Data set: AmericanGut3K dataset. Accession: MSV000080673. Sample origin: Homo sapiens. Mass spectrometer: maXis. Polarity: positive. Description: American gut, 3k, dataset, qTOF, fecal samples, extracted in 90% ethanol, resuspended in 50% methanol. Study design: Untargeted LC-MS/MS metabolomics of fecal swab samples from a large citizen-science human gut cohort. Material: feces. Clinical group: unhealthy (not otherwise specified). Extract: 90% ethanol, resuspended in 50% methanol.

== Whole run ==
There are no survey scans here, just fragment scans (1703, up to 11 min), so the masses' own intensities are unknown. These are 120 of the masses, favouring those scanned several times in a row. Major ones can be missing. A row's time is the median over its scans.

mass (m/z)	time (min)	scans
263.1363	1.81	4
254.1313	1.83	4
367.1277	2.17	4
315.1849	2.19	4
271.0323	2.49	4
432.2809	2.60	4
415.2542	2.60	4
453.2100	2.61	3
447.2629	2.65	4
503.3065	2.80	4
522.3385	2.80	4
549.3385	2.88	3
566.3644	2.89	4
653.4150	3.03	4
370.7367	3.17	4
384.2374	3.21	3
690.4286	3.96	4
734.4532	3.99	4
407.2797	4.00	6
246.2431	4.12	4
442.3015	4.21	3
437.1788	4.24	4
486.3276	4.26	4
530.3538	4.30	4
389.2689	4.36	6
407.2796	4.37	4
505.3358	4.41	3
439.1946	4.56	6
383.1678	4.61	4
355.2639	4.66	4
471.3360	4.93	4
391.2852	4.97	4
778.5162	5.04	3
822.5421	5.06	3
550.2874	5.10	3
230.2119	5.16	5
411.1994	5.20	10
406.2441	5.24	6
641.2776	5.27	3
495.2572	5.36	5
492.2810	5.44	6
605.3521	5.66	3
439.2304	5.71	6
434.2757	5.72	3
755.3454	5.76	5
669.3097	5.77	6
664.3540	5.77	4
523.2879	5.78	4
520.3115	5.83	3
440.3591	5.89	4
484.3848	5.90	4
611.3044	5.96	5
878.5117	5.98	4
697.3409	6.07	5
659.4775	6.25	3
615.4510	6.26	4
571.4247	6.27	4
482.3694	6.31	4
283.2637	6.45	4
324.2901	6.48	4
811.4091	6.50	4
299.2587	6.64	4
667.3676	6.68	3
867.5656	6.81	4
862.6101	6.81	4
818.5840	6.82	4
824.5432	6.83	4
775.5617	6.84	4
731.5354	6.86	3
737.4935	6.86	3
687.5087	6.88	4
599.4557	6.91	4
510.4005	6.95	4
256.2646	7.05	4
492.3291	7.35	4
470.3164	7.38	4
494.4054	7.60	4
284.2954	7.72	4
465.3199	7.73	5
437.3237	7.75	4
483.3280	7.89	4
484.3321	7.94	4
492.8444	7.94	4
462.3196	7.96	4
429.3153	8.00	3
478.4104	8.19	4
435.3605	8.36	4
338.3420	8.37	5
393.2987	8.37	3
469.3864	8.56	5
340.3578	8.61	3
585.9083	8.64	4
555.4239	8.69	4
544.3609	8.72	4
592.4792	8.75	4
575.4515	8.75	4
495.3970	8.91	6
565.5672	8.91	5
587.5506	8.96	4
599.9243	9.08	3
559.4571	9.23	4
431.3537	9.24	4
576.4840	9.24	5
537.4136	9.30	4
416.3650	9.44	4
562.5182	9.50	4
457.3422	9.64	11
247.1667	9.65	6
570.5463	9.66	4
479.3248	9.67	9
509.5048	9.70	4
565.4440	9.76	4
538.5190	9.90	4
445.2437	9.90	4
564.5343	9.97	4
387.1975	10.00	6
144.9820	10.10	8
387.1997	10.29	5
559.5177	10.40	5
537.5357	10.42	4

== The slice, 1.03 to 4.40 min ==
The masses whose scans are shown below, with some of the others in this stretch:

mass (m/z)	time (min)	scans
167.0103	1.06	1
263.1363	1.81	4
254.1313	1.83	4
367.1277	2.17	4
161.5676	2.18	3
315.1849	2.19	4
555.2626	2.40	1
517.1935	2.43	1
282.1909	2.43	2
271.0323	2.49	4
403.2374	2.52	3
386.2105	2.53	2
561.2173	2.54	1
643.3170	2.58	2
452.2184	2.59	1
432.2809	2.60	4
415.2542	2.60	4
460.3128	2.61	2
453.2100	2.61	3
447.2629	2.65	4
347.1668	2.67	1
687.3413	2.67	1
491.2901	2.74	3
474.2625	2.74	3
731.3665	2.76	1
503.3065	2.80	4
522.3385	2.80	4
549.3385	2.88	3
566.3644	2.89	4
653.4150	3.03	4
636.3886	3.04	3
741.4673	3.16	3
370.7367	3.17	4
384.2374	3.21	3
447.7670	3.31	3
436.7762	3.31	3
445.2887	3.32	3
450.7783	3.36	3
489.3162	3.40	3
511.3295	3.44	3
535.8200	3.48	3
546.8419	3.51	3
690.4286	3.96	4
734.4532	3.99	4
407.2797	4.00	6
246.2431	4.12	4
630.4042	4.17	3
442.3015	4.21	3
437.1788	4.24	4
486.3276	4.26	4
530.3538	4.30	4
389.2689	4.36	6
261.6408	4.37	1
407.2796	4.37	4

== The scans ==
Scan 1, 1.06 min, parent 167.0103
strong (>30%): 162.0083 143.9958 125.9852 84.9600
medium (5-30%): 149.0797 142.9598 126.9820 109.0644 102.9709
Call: Reads as inorganic or metal-containing ion.

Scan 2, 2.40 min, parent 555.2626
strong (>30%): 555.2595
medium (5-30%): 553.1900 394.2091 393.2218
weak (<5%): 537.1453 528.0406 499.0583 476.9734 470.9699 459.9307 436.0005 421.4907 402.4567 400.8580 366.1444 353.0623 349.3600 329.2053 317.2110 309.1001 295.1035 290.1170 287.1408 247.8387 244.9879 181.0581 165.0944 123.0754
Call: Best ion formula, uncertain: C22H44NaO14+. A better scan would help confirm this.

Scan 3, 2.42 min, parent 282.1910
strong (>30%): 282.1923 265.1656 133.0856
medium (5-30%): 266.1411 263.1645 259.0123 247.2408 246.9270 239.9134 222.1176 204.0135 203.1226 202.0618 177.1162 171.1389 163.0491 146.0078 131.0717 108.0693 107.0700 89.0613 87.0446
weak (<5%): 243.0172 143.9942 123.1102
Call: Composition C12H28NO6+; not identified further.

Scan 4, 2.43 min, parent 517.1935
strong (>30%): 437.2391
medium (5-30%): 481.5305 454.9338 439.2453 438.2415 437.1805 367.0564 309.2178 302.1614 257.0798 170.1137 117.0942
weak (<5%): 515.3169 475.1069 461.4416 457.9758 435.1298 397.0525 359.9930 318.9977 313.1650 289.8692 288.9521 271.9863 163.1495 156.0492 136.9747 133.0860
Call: Best ion formula, uncertain: C18H38NaO13S+. Another ion of the same compound would help confirm this.

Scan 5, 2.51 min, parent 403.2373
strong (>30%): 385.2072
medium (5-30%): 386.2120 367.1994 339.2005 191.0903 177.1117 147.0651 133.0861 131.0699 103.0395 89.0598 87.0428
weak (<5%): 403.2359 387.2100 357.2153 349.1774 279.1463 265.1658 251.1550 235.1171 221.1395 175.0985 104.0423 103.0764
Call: Reads as magnesium adduct ion (MgC14H36N4O6Na+).

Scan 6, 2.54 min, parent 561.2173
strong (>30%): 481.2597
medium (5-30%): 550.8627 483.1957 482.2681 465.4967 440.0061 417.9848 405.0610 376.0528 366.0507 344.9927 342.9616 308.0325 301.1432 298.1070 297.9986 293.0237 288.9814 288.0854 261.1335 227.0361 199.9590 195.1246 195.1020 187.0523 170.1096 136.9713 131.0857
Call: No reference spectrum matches. Formula: undetermined. Precursor loses SO3 to 481.2597. Fragments with one fitting formula: 131.0857 C10H11+.

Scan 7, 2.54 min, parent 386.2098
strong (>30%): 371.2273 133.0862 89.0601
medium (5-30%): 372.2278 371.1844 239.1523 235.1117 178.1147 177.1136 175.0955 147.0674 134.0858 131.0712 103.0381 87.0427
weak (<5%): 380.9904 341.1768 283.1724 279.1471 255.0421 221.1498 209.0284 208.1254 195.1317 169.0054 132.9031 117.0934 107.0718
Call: Reads as magnesium adduct ion (MgC13H34N2O9+). A better scan would help confirm this.

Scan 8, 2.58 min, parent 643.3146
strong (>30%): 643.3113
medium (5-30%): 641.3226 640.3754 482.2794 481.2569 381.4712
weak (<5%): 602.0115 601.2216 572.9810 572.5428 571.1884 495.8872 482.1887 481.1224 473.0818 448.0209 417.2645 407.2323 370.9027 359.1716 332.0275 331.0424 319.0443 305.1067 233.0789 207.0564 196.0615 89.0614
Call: Best ion formula, uncertain: C26H52NaO16+. A better scan would help confirm this.

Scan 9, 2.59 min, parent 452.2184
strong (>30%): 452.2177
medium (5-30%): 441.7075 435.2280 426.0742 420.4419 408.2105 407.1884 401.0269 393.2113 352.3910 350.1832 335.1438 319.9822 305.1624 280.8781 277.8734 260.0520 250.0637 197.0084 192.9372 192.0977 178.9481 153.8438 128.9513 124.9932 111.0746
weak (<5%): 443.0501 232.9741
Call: Best ion formula, uncertain: C25H30N3O5+.

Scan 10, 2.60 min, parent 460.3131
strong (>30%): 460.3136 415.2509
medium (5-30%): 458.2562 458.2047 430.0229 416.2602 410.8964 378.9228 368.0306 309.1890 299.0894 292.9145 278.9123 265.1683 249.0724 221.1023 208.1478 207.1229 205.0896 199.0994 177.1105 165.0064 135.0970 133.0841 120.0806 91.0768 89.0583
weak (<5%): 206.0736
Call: Best ion formula, uncertain: C20H46NO10+. A better scan would help confirm this.

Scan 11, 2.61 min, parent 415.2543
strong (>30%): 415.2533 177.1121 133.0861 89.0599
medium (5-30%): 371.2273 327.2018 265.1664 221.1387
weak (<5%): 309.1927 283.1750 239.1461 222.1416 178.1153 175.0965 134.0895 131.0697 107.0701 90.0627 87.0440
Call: Level 2: Nonaethylene glycol | C18H38O10 | [M+H]+ | OCCOCCOCCOCCOCCOCCOCCOCCOCCO.
Assigned peaks:
- 87.0440: C4H7O2+
- 89.0599: C4H9O2+
- 107.0701: C4H11O3+
- 131.0697: C6H11O3+
- 175.0965: C8H15O4+
- 177.1121: C8H17O4+
- 221.1387: C10H21O5+
- 283.1750: C12H27O7+
- 327.2018: C14H31O8+ (C4H8O2 lost)
- 371.2273: C16H35O9+ (C2H4O lost)
- 415.2533: C18H39O10+ precursor

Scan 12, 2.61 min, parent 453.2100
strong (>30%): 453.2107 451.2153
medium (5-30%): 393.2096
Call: Appears at about the same time as scan 11, and the two masses fit one molecule, C18H38O10, as [M+H]+ there and [M+K]+ here. So this ion is probably C18H38KO10+.

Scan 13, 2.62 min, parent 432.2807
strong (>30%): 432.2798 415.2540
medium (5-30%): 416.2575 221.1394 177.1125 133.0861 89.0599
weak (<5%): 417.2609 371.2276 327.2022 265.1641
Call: Appears at about the same time as scan 11, and the two masses fit one molecule, C18H38O10, as [M+H]+ there and [M+NH4]+ here. [M+NH4]+ of C18H38O10, probably Nonaethylene glycol, OCCOCCOCCOCCOCCOCCOCCOCCOCCO. Class: Organooxygen compounds.
Assigned peaks:
- 89.0599: C4H9O2+
- 177.1125: C8H17O4+
- 415.2540: C18H39O10+ (NH3 lost)
- 432.2798: C18H42NO10+ precursor
Chance of each structure for C18H38O10 [M+NH4]+:
- Nonaethylene glycol, OCCOCCOCCOCCOCCOCCOCCOCCOCCO: 0.87
- none of these: 0.13

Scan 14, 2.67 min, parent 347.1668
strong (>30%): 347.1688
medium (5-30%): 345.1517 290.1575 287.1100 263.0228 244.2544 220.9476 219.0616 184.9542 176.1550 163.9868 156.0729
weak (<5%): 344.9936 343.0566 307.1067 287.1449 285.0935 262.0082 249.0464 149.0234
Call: Composition C14H28NaO8+; not identified further. Another ion of the same compound would help confirm this.

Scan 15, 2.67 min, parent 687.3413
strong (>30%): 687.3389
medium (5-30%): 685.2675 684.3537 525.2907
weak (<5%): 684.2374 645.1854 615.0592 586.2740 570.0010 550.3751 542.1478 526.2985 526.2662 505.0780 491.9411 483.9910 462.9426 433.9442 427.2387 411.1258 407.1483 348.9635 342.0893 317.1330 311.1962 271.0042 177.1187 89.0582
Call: Best ion formula, uncertain: C28H56NaO17+. A better scan would help confirm this.

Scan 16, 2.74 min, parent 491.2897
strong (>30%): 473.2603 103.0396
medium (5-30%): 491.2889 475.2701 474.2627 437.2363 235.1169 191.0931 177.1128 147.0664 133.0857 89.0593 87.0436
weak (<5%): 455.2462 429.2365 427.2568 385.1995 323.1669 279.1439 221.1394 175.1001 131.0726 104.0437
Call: Best ion formula, uncertain: C28H44O5P+. The call may need more than this one scan.

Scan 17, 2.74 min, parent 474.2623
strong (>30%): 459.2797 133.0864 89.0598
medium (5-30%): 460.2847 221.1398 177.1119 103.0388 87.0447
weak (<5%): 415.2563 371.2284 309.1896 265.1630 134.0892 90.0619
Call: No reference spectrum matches. Formula: undetermined. Fragments with one fitting formula: 103.0388 C4H7O3+, 89.0598 C4H9O2+, 87.0447 C4H7O2+.

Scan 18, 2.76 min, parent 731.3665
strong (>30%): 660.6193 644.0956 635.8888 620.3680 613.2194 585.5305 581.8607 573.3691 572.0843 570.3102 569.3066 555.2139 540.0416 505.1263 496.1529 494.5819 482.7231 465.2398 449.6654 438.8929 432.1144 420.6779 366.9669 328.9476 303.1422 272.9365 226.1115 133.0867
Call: Best ion formula, uncertain: C30H60NaO18+. Another ion of the same compound would help confirm this.

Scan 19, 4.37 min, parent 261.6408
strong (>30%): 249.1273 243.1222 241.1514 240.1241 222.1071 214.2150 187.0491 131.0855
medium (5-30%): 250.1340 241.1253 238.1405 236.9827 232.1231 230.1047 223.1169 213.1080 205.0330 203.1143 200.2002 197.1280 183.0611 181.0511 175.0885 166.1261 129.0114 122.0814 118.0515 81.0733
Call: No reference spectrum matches. Formula: undetermined.

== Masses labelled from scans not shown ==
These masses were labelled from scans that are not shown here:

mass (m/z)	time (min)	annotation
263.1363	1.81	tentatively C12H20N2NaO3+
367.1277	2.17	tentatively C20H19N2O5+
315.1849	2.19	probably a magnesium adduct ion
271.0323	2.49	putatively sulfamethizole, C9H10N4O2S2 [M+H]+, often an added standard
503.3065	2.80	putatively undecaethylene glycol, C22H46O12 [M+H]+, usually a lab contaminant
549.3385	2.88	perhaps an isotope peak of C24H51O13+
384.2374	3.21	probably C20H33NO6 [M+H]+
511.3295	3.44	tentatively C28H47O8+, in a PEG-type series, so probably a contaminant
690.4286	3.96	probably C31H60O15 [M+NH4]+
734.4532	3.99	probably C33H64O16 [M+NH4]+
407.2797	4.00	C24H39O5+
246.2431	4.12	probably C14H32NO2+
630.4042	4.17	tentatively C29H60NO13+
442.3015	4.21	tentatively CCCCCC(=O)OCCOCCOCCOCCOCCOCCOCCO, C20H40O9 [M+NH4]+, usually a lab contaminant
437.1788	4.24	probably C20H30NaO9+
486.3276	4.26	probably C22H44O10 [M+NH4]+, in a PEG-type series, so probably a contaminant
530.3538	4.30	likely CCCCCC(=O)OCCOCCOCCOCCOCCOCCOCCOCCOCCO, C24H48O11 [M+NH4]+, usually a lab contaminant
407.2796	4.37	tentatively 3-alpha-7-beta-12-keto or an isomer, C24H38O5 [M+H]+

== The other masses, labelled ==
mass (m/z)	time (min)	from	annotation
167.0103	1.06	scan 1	probably an inorganic or metal-containing ion
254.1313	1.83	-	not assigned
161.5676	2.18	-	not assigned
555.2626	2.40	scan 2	tentatively C22H44NaO14+
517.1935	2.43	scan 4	tentatively C18H38NaO13S+
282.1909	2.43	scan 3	probably C12H28NO6+
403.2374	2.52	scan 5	probably a magnesium adduct ion
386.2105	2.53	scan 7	probably a magnesium adduct ion
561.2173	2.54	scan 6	not assigned
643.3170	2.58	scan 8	tentatively C26H52NaO16+
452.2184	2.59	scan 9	tentatively C25H30N3O5+
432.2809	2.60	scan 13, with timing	probably [M+NH4]+ of the molecule that gives 415.2542 (putatively Nonaethylene glycol), usually a lab contaminant
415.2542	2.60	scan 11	putatively Nonaethylene glycol, C18H38O10 [M+H]+, usually a lab contaminant
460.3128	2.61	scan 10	tentatively C20H46NO10+
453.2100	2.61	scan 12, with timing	probably [M+K]+ of the molecule that gives 415.2542 (putatively Nonaethylene glycol), usually a lab contaminant
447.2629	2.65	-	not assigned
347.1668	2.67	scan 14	probably C14H28NaO8+
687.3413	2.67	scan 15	tentatively C28H56NaO17+
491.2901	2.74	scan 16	tentatively C28H44O5P+
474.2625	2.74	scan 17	not assigned
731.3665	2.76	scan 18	tentatively C30H60NaO18+
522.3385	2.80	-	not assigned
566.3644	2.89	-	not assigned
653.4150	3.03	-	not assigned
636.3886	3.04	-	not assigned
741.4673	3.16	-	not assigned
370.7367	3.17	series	likely an ethoxylated polymer, one of a series 44.026 Da apart in neutral mass
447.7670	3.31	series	likely an ethoxylated polymer, one of a series 44.026 Da apart in neutral mass
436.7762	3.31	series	likely an ethoxylated polymer, one of a series 44.026 Da apart in neutral mass
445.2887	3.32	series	likely an ethoxylated polymer, one of a series 44.026 Da apart in neutral mass
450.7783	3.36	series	likely an ethoxylated polymer, one of a series 44.026 Da apart in neutral mass
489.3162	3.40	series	likely an ethoxylated polymer, one of a series 44.026 Da apart in neutral mass
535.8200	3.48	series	likely an ethoxylated polymer, one of a series 44.026 Da apart in neutral mass
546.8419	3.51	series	likely an ethoxylated polymer, one of a series 44.026 Da apart in neutral mass
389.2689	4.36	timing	probably [M+H-H2O]+ of the molecule that gives 407.2796 (tentatively 3-alpha-7-beta-12-keto or an isomer)
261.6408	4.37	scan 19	not assigned

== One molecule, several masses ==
- At 2.60 min, 3 masses probably come from one molecule, putatively Nonaethylene glycol (C18H38O10), usually a lab contaminant: 415.2542 [M+H]+, 432.2809 [M+NH4]+ and 453.2100 [M+K]+.
- At 4.37 min, 2 masses probably come from one molecule, tentatively 3-alpha-7-beta-12-keto or an isomer (C24H38O5): 407.2796 [M+H]+ and 389.2689 [M+H-H2O]+.